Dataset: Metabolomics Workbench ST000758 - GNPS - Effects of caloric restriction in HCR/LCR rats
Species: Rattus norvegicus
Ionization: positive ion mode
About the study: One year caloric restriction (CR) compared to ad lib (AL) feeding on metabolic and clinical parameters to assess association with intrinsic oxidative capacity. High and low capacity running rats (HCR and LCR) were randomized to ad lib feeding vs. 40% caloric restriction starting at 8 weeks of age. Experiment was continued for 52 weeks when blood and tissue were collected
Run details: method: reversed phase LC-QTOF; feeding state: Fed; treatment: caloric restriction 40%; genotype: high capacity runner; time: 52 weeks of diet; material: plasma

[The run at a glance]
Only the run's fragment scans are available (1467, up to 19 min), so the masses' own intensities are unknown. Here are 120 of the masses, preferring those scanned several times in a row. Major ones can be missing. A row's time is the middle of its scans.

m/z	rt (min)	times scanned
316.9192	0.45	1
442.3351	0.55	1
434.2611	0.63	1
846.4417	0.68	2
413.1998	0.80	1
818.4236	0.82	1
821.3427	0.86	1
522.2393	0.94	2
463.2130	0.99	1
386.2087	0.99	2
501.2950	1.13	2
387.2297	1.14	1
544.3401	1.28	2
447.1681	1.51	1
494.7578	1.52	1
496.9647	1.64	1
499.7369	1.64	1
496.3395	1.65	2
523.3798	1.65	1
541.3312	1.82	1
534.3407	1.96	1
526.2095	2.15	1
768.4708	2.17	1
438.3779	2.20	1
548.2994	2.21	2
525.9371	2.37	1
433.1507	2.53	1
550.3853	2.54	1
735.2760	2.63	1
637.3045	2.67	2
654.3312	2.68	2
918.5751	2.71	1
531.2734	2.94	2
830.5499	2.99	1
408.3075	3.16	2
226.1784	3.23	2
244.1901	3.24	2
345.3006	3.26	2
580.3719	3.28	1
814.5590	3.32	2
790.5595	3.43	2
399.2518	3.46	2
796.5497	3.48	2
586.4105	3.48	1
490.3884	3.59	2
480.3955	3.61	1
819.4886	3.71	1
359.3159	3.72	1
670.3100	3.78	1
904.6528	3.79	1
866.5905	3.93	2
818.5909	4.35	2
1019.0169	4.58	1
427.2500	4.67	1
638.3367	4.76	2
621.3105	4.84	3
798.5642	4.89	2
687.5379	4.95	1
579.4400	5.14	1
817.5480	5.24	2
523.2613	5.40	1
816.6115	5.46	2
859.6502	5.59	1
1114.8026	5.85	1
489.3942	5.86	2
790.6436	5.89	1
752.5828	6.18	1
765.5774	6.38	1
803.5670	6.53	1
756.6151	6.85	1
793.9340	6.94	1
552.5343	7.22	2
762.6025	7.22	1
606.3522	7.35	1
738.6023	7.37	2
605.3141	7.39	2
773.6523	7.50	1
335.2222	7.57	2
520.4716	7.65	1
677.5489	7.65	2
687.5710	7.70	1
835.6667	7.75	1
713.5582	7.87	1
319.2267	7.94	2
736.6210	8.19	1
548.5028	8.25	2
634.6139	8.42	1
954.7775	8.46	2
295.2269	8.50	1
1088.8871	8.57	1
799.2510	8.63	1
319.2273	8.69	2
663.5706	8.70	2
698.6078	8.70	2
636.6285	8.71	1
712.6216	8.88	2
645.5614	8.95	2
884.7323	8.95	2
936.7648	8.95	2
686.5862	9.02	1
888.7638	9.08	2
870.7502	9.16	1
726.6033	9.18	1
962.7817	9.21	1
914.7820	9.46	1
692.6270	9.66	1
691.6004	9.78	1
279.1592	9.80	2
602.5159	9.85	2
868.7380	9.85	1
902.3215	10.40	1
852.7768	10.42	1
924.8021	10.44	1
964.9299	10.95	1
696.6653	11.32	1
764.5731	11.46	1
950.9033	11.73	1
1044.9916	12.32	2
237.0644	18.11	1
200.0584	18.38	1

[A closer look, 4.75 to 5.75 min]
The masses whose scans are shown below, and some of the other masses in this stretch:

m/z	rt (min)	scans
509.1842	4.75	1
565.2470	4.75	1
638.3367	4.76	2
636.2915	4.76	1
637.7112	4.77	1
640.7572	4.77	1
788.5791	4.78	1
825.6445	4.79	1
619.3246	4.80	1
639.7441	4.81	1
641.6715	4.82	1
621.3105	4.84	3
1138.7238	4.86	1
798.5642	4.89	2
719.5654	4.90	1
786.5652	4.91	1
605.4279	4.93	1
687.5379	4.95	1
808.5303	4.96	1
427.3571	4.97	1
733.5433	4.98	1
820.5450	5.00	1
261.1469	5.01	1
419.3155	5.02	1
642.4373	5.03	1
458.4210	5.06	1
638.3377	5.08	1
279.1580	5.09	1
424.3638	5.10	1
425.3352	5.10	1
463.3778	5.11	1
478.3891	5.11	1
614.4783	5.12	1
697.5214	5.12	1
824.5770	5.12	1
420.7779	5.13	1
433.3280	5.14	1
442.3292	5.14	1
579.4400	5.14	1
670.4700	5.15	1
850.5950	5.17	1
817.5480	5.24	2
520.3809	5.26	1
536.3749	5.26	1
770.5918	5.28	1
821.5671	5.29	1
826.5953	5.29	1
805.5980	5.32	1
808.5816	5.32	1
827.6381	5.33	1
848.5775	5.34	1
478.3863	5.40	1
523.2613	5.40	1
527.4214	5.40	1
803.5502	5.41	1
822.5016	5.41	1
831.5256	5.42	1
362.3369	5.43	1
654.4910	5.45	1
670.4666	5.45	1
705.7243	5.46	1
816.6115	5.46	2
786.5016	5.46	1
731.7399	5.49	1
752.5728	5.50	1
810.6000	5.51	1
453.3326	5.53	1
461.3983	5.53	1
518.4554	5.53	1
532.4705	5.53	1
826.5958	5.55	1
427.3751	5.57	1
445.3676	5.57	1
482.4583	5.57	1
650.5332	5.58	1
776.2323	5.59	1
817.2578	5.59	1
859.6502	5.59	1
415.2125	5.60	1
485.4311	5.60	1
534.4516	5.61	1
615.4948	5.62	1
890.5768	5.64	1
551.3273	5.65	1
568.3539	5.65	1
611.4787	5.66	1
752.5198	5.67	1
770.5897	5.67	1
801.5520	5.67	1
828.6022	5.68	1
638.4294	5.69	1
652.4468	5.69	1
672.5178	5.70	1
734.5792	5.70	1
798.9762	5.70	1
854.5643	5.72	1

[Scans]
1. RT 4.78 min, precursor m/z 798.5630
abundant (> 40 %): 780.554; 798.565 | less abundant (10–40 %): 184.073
Likely formula C44H80NO9P ([M+H]+, ion C44H81NO9P+). (p = 0.89). Likely class: Glycerophospholipids.
Peak formulas, by exact mass: 184.073 = C5H15NO4P+ | 780.554 = C44H79NO8P+ (H2O lost) | 798.565 = precursor

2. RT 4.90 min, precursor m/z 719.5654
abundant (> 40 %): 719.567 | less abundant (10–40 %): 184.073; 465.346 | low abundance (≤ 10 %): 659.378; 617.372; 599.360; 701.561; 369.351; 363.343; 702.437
Best ion formula, uncertain: C39H80N2O7P+. (p = 0.58).
Peak formulas, by exact mass: 184.073 = C5H15NO4P+ | 369.351 = C27H45+ | 465.346 = C23H50N2O5P+ | 701.561 = C39H78N2O6P+ (H2O lost) | 719.567 = precursor

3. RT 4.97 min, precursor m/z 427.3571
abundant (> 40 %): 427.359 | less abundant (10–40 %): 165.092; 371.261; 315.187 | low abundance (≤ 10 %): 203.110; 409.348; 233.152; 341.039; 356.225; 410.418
Best ion formula, uncertain: C29H47O2+.

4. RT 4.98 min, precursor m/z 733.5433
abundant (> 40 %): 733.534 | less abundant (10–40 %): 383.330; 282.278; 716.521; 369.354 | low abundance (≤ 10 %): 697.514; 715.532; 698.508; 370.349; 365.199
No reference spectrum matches. No confident formula. Mass differences fit NH3 to 716.521, H2O to 715.532, H2O + NH3 to 698.508.

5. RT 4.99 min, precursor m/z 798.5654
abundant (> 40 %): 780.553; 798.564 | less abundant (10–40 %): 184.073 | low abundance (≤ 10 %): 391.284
Likely formula C44H80NO9P ([M+H]+, ion C44H81NO9P+). (p = 0.91).
Peak formulas, by exact mass: 184.073 = C5H15NO4P+ | 780.553 = C44H79NO8P+ (H2O lost) | 798.564 = precursor

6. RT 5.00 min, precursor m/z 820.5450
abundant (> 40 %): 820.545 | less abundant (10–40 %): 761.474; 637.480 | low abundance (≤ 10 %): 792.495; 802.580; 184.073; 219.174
Likely formula C44H80NO9P ([M+Na]+, ion C44H80NNaO9P+). (p = 0.91).
Peak formulas, by exact mass: 761.474 = C41H71NaO9P+ (C3H9N lost) | 820.545 = precursor

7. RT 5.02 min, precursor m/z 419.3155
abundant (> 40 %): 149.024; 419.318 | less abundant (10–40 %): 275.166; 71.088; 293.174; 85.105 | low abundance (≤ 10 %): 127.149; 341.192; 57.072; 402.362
Tentatively Diisononyl phthalate, CC(C)CCCCCCOC(=O)c1ccccc1C(=O)OCCCCCCC(C)C or a related isomer (C26H42O4, [M+H]+). (p = 0.60).
Peak formulas, by exact mass: 127.149 = C9H19+ | 149.024 = C8H5O3+ | 275.166 = C17H23O3+ (C9H20O lost) | 293.174 = C17H25O4+ (C9H18 lost) | 419.318 = precursor

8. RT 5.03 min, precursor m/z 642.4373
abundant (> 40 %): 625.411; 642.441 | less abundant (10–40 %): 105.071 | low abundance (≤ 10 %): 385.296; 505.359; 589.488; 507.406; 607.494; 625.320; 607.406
Best ion formula, uncertain: C38H60NO7+. (p = 0.51).
Possible structures for C38H56O7 [M+NH4]+ (probability): CCCCCCCCCCCCCCCC(=O)OCC(O)C1OC(c2ccc(C)cc2)OC2COC(c3ccc(C)cc3)OC21 (in silico) (10%) | something else (90%)
Peak formulas, by exact mass: 105.071 = C8H9+ | 385.296 = C22H41O5+ | 507.406 = C31H55O5+ (C7H5NO2 lost) | 625.411 = C38H57O7+ (NH3 lost) | 642.441 = precursor

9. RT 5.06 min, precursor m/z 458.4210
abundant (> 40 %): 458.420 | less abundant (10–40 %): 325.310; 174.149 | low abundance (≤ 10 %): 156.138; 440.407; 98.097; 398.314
Likely formula C27H55NO4 ([M+H]+, ion C27H56NO4+). (p = 0.94). Likely class: Fatty Acyls.
Possible structures for C27H55NO4 [M+H]+ (probability): CCCCCCCCCCCCCCCCCC(=O)OC(C)CN(CC(C)O)CC(C)O (in silico) (10%) | something else (90%)
Peak formulas, by exact mass: 98.097 = C6H12N+ | 156.138 = C9H18NO+ | 174.149 = C9H20NO2+ | 325.310 = C21H41O2+ (C6H15NO2 lost) | 458.420 = precursor

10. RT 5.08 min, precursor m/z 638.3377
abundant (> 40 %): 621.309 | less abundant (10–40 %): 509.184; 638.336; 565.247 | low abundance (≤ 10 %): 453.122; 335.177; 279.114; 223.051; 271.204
Best ion formula, uncertain: C33H54NO7P2+. (p = 0.59).
Possible structures for C33H50O7P2 [M+NH4]+ (probability): CC(C)(C)c1ccc(OP2OCC3(CO2)COP(=O)(Oc2ccc(C(C)(C)C)cc2C(C)(C)C)OC3)c(C(C)(C)C)c1 (39%) | something else (61%)
Peak formulas, by exact mass: 453.122 = C21H27O7P2+ (C12H27N lost) | 509.184 = C25H35O7P2+ (C8H19N lost) | 565.247 = C29H43O7P2+ (C4H11N lost) | 621.309 = C33H51O7P2+ (NH3 lost) | 638.336 = precursor

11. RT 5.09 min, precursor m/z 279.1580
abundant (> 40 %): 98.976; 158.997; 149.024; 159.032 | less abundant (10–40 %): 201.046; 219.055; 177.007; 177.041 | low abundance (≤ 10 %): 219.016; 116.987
Reads as calcium adduct ion (CaC10H27N2O4+). (p = 0.73)

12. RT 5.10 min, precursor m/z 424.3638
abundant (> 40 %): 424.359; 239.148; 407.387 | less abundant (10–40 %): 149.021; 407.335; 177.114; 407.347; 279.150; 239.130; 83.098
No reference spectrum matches. No confident formula.

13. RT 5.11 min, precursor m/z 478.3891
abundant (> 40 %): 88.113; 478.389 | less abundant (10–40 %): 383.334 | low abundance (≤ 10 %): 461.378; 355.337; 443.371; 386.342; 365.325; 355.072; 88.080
Best ion formula, uncertain: C29H52NO4+. A better scan would help confirm this. (p = 0.86).
Peak formulas, by exact mass: 88.113 = C5H14N+ | 355.337 = C26H43+ (C3H9NO4 lost) | 383.334 = C27H43O+ | 478.389 = precursor

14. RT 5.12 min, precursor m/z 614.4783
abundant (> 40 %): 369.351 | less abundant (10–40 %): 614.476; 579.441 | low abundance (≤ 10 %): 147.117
Likely formula C38H60O5 ([M+NH4]+, ion C38H64NO5+). (p = 0.82).
Peak formulas, by exact mass: 369.351 = C27H45+ | 579.441 = C38H59O4+ (H2O + NH3 lost) | 614.476 = precursor

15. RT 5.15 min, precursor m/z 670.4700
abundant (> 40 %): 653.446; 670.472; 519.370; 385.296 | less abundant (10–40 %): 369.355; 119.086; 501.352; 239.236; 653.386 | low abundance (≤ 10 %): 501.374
Best ion formula, uncertain: C40H64NO7+. (p = 0.62).
Peak formulas, by exact mass: 119.086 = C9H11+ | 239.236 = C16H31O+ | 385.296 = C22H41O5+ | 519.370 = C31H51O6+ (C9H13NO lost) | 653.446 = C40H61O7+ (NH3 lost) | 670.472 = precursor

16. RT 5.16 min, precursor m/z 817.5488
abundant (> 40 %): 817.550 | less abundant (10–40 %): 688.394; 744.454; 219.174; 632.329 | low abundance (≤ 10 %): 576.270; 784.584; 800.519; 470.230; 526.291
Best ion formula, uncertain: C48H73N4O7+. A better scan would help confirm this. (p = 0.71).
Peak formulas, by exact mass: 219.174 = C15H23O+ | 470.230 = C25H32N3O6+ | 526.291 = C29H40N3O6+ | 576.270 = C32H38N3O7+ | 688.394 = C40H54N3O7+ (C8H19N lost) | 800.519 = C48H70N3O7+ (NH3 lost) | 817.550 = precursor

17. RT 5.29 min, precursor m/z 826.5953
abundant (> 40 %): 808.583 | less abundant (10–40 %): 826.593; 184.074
Probably PC 38:4;O, C46H84NO9P, as [M+H]+. (p = 0.71).
Peak formulas, by exact mass: 184.074 = C5H15NO4P+ | 808.583 = C46H83NO8P+ (H2O lost) | 826.593 = precursor

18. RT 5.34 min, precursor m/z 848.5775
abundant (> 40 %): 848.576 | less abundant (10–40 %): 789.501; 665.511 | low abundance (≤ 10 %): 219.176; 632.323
Elutes with scan 17, and together they fit one molecule, C46H84NO9P, as [M+H]+ there and [M+Na]+ here. Probably PC 38:4;O, C46H84NO9P, as [M+Na]+. (p = 0.82).
Peak formulas, by exact mass: 789.501 = C43H75NaO9P+ (C3H9N lost) | 848.576 = precursor

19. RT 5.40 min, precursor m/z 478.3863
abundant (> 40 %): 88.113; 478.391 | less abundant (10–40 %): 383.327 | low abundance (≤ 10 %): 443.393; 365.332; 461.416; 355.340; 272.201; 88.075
Best ion formula, uncertain: C29H52NO4+. A better scan would help confirm this.

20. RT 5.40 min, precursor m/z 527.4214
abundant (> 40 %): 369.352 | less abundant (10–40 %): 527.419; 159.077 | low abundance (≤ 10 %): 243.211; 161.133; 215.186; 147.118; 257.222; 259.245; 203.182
Best ion formula, uncertain: C33H55N2O3+. (p = 0.58).
Peak formulas, by exact mass: 159.077 = C6H11N2O3+ | 161.133 = C12H17+ | 243.211 = C18H27+ | 369.352 = C27H45+ (C6H10N2O3 lost) | 527.419 = precursor

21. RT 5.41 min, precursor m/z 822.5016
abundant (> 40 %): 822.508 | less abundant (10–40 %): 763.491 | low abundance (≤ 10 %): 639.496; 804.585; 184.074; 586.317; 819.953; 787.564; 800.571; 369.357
Best ion formula, uncertain: C48H69N3NaO7+. This ion alone may not settle the call.

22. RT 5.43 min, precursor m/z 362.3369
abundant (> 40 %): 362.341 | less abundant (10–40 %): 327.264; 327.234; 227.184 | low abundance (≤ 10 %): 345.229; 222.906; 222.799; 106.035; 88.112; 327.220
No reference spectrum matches. No confident formula. Fragments with one fitting formula: 88.112 C5H14N+.

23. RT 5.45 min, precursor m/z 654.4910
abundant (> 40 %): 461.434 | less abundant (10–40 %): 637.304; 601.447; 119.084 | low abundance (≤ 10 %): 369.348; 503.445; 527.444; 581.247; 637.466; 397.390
Likely formula C37H64O8 ([M+NH4]+, ion C37H68NO8+). (p = 0.75).
Peak formulas, by exact mass: 461.434 = C31H57O2+ (C6H11NO6 lost) | 503.445 = C33H59O3+ (C4H9NO5 lost) | 601.447 = C37H61O6+ (2 H2O + NH3 lost) | 637.466 = C37H65O8+ (NH3 lost)

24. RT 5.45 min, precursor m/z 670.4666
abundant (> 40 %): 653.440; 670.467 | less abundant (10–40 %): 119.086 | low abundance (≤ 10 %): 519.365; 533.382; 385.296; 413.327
Likely formula C40H60O7 ([M+NH4]+, ion C40H64NO7+). (p = 0.79).
Peak formulas, by exact mass: 119.086 = C9H11+ | 653.440 = C40H61O7+ (NH3 lost) | 670.467 = precursor

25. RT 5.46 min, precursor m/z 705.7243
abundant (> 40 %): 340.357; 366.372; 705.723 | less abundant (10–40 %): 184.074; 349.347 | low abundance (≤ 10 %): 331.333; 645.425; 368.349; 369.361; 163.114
Composition C46H93N2O2+; not identified further. A better scan would help confirm this.

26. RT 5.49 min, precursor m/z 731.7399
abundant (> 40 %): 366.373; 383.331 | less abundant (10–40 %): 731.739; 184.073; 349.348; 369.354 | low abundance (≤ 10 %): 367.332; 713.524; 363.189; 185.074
Best ion formula, uncertain: C48H95N2O2+. A better scan would help confirm this. (p = 0.86).
Peak formulas, by exact mass: 349.348 = C24H45O+ | 366.373 = C24H48NO+ | 367.332 = C22H43N2O2+ | 369.354 = C27H45+ | 383.331 = C27H43O+ | 731.739 = precursor

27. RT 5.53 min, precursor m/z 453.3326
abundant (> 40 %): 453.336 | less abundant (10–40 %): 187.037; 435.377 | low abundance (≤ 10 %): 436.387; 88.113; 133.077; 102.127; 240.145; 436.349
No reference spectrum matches. No confident formula. Fragments with one fitting formula: 102.127 C6H16N+, 88.113 C5H14N+.

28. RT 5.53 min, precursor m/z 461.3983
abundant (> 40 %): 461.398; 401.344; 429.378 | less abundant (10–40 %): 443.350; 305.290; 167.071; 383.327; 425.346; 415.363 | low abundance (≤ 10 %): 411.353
Best ion formula, uncertain: C30H53O3+.

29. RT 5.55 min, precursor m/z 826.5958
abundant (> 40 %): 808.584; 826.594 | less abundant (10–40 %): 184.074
Likely formula C46H84NO9P ([M+H]+, ion C46H85NO9P+). (p = 0.84). Likely class: Glycerophospholipids.
Peak formulas, by exact mass: 184.074 = C5H15NO4P+ | 808.584 = C46H83NO8P+ (H2O lost) | 826.594 = precursor

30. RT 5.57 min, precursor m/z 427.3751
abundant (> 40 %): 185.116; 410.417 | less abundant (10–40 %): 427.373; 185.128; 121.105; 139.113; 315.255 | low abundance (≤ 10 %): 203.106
Best ion formula, uncertain: C26H51O4+. A better scan would help confirm this.

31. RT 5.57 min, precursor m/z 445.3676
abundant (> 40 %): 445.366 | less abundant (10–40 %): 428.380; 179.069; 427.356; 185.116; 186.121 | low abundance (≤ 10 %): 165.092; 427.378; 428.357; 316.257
Best ion formula, uncertain: C29H49O3+.

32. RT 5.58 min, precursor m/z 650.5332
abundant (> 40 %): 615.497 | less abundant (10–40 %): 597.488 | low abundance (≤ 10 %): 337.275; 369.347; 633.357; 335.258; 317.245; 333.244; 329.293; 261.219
Likely formula C39H68O6 ([M+NH4]+, ion C39H72NO6+). (p = 0.87). Likely class: Glycerolipids.
Peak formulas, by exact mass: 335.258 = C21H35O3+ | 337.275 = C21H37O3+ | 597.488 = C39H65O4+ (2 H2O + NH3 lost) | 615.497 = C39H67O5+ (H2O + NH3 lost)

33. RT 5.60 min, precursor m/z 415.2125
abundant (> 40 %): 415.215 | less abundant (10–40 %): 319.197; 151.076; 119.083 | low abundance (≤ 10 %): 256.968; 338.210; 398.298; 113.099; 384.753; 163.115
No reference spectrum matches. No confident formula. Fragments with one fitting formula: 151.076 C9H11O2+.

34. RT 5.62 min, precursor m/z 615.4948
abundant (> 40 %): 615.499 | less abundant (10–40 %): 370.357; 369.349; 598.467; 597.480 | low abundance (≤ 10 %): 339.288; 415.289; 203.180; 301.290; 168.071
Comes out with scan 32, and together they fit one molecule, C39H68O6, as [M+NH4]+ there and [M+H-H2O]+ here. So this ion is probably C39H67O5+.

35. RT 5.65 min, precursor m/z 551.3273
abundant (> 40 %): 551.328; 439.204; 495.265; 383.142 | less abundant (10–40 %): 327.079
[M+H]+ of C34H47O4P; best candidate, uncertain: bis(2,4-ditert-butylphenyl) phenyl phosphate, CC(C)(C)c1ccc(OP(=O)(Oc2ccccc2)Oc2ccc(C(C)(C)C)cc2C(C)(C)C)c(C(C)(C)C)c1. (p = 0.55). Likely class: Organic phosphoric acids and derivatives.
Possible structures for C34H47O4P [M+H]+ (probability): bis(2,4-ditert-butylphenyl) phenyl phosphate, CC(C)(C)c1ccc(OP(=O)(Oc2ccccc2)Oc2ccc(C(C)(C)C)cc2C(C)(C)C)c(C(C)(C)C)c1 (55%) | something else (45%)
Peak formulas, by exact mass: 327.079 = C18H16O4P+ | 383.142 = C22H24O4P+ (C12H24 lost) | 439.204 = C26H32O4P+ (C8H16 lost) | 495.265 = C30H40O4P+ (C4H8 lost)

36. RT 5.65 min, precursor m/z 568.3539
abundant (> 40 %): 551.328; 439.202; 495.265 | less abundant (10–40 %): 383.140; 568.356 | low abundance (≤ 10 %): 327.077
Elutes with scan 35, and together they fit one molecule, C34H47O4P, as [M+H]+ there and [M+NH4]+ here. So this ion is probably C34H51NO4P+.
Possible structures for C34H47O4P [M+NH4]+ (probability): bis(2,4-ditert-butylphenyl) phenyl phosphate, CC(C)(C)c1ccc(OP(=O)(Oc2ccccc2)Oc2ccc(C(C)(C)C)cc2C(C)(C)C)c(C(C)(C)C)c1 (22%) | CC(C)(C)c1ccc(OP(=O)(Oc2ccc(C(C)(C)C)cc2)Oc2ccc(C(C)(C)C)cc2C(C)(C)C)cc1 (in silico) (12%) | something else (66%)
Peak formulas, by exact mass: 327.077 = C18H16O4P+ | 383.140 = C22H24O4P+ (C12H27N lost) | 439.202 = C26H32O4P+ (C8H19N lost) | 495.265 = C30H40O4P+ (C4H11N lost) | 551.328 = C34H48O4P+ (NH3 lost) | 568.356 = precursor

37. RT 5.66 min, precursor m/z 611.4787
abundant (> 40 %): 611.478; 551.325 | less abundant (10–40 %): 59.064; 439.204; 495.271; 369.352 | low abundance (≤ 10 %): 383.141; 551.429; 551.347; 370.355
Best ion formula, uncertain: C38H63N2O4+. This ion alone may not settle the call.

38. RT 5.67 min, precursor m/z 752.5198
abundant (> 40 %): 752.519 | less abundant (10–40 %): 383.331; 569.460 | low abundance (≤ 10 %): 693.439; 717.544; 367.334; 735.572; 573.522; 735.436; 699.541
Best ion formula, uncertain: C40H76NNaO8P+. (p = 0.62).
Peak formulas, by exact mass: 569.460 = C37H61O4+ | 752.519 = precursor

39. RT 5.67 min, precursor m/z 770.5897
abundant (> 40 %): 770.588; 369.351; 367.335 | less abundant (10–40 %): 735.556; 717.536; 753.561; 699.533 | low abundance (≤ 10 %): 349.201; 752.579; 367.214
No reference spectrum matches. No confident formula. Mass differences fit H2O to 752.579, H2O + NH3 to 735.556.

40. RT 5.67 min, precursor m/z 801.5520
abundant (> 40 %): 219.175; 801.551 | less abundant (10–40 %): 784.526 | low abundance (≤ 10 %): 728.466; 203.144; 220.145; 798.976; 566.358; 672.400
[M+NH4]+ of C48H69N3O6; best candidate, uncertain: Irganox 3114, CC(C)(C)c1cc(Cn2c(=O)n(Cc3cc(C(C)(C)C)c(O)c(C(C)(C)C)c3)c(=O)n(Cc3cc(C(C)(C)C)c(O)c(C(C)(C)C)c3)c2=O)cc(C(C)(C)C)c1O. (p = 0.66). Likely class: Benzene and substituted derivatives.
Possible structures for C48H69N3O6 [M+NH4]+ (probability): Irganox 3114, CC(C)(C)c1cc(Cn2c(=O)n(Cc3cc(C(C)(C)C)c(O)c(C(C)(C)C)c3)c(=O)n(Cc3cc(C(C)(C)C)c(O)c(C(C)(C)C)c3)c2=O)cc(C(C)(C)C)c1O (66%) | something else (34%)
Peak formulas, by exact mass: 203.144 = C14H19O+ | 219.175 = C15H23O+ | 728.466 = C44H62N3O6+ (C4H11N lost) | 784.526 = C48H70N3O6+ (NH3 lost) | 801.551 = precursor

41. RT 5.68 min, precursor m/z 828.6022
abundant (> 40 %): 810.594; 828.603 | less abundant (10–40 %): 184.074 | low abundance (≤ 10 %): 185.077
Best ion formula, uncertain: C46H85NO9P+. The selected precursor is its M+2 isotope peak.

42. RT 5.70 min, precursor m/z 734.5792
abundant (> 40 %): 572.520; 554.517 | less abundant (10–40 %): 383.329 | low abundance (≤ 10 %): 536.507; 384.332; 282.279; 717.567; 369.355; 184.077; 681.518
Likely formula C40H79NO10 ([M+H]+, ion C40H80NO10+). (p = 0.97). Likely class: Sphingolipids.
Peak formulas, by exact mass: 282.279 = C18H36NO+ | 369.355 = C27H45+ | 536.507 = C34H66NO3+ (C6H14O7 lost) | 554.517 = C34H68NO4+ (C6H12O6 lost) | 572.520 = C38H68O3+•

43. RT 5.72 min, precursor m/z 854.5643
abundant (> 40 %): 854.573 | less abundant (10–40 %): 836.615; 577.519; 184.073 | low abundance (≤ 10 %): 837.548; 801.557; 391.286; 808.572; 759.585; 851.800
Best ion formula, uncertain: C50H81NO8P+.

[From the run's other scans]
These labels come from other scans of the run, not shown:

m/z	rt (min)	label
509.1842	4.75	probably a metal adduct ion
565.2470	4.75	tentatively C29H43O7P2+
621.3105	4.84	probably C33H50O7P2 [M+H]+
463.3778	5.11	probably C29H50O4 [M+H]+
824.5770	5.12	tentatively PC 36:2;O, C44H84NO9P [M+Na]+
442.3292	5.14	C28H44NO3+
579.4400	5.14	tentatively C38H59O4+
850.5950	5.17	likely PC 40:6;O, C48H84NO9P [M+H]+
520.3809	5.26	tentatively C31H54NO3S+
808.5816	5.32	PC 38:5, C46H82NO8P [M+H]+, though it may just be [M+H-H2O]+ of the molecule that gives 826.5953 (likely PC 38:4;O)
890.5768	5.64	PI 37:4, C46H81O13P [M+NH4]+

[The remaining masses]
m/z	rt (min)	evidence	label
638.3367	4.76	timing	probably [M+NH4]+ of the molecule that gives 621.3105 (C33H50O7P2)
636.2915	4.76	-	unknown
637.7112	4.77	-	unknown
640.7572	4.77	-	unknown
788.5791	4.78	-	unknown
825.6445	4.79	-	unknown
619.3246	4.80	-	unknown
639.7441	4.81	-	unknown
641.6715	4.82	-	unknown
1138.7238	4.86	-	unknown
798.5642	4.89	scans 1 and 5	probably C44H80NO9P [M+H]+
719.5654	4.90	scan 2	tentatively C39H80N2O7P+
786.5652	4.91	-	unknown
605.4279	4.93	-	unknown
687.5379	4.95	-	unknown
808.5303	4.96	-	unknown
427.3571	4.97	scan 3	tentatively C29H47O2+
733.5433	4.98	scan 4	unknown
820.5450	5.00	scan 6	probably C44H80NO9P [M+Na]+
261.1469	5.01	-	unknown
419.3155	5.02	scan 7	tentatively Diisononyl phthalate or an isomer, C26H42O4 [M+H]+, usually a lab contaminant
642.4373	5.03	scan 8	tentatively C38H60NO7+
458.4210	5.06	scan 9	probably C27H55NO4 [M+H]+
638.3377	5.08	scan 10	tentatively C33H54NO7P2+
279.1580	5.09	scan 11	probably a calcium adduct ion
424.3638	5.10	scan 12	unknown
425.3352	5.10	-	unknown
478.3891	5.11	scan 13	tentatively C29H52NO4+
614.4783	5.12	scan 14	probably C38H60O5 [M+NH4]+
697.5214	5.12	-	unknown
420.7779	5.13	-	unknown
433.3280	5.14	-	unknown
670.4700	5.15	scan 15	tentatively C40H64NO7+
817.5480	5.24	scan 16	tentatively C48H73N4O7+
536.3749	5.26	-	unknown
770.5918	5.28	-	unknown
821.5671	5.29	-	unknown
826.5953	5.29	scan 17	likely PC 38:4;O, C46H84NO9P [M+H]+
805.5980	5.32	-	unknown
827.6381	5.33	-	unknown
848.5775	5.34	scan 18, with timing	probably [M+Na]+ of the molecule that gives 826.5953 (likely PC 38:4;O)
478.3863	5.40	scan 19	tentatively C29H52NO4+
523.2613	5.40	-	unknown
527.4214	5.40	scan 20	tentatively C33H55N2O3+
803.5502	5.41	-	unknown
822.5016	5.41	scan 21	tentatively C48H69N3NaO7+
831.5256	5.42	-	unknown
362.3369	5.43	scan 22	unknown
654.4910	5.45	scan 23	probably C37H64O8 [M+NH4]+
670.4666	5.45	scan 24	probably C40H60O7 [M+NH4]+
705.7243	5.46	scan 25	probably C46H93N2O2+
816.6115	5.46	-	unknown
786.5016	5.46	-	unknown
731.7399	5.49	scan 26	tentatively C48H95N2O2+
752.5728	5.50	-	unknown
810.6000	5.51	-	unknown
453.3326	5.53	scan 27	unknown
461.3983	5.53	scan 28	tentatively C30H53O3+
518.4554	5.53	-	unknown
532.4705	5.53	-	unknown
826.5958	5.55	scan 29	probably C46H84NO9P [M+H]+
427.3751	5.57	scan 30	tentatively C26H51O4+
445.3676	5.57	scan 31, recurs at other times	tentatively C29H49O3+ (perhaps background, or a peak's tail)
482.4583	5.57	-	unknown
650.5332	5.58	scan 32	probably C39H68O6 [M+NH4]+
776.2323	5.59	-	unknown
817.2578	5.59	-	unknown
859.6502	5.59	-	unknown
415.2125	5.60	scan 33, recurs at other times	unknown (perhaps background, or a peak's tail)
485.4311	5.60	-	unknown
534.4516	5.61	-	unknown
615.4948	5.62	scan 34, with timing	probably [M+H-H2O]+ of the molecule that gives 650.5332 (C39H68O6)
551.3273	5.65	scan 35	tentatively bis(2,4-ditert-butylphenyl) phenyl phosphate, C34H47O4P [M+H]+, usually a lab contaminant
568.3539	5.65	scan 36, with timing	probably [M+NH4]+ of the molecule that gives 551.3273 (tentatively bis(2,4-ditert-butylphenyl) phenyl phosphate), usually a lab contaminant
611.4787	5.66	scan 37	tentatively C38H63N2O4+
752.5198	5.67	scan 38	tentatively C40H76NNaO8P+
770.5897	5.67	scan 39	unknown
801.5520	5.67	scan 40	tentatively Irganox 3114, C48H69N3O6 [M+NH4]+, usually a lab contaminant
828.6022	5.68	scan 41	perhaps an isotope peak of C46H85NO9P+
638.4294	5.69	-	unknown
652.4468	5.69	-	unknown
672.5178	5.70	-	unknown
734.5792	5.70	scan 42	probably C40H79NO10 [M+H]+
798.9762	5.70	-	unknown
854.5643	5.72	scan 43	tentatively C50H81NO8P+

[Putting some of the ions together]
- At 4.84 min, 2 masses probably come from one molecule, C33H50O7P2: 621.3105 [M+H]+ and 638.3367 [M+NH4]+.
- At 5.29 min, 2 masses probably come from one molecule, likely PC 38:4;O (C46H84NO9P): 826.5953 [M+H]+ and 848.5775 [M+Na]+.
- At 5.58 min, 2 masses probably come from one molecule, C39H68O6: 650.5332 [M+NH4]+ and 615.4948 [M+H-H2O]+.
- At 5.65 min, 2 masses probably come from one molecule, tentatively bis(2,4-ditert-butylphenyl) phenyl phosphate (C34H47O4P), usually a lab contaminant: 551.3273 [M+H]+ and 568.3539 [M+NH4]+.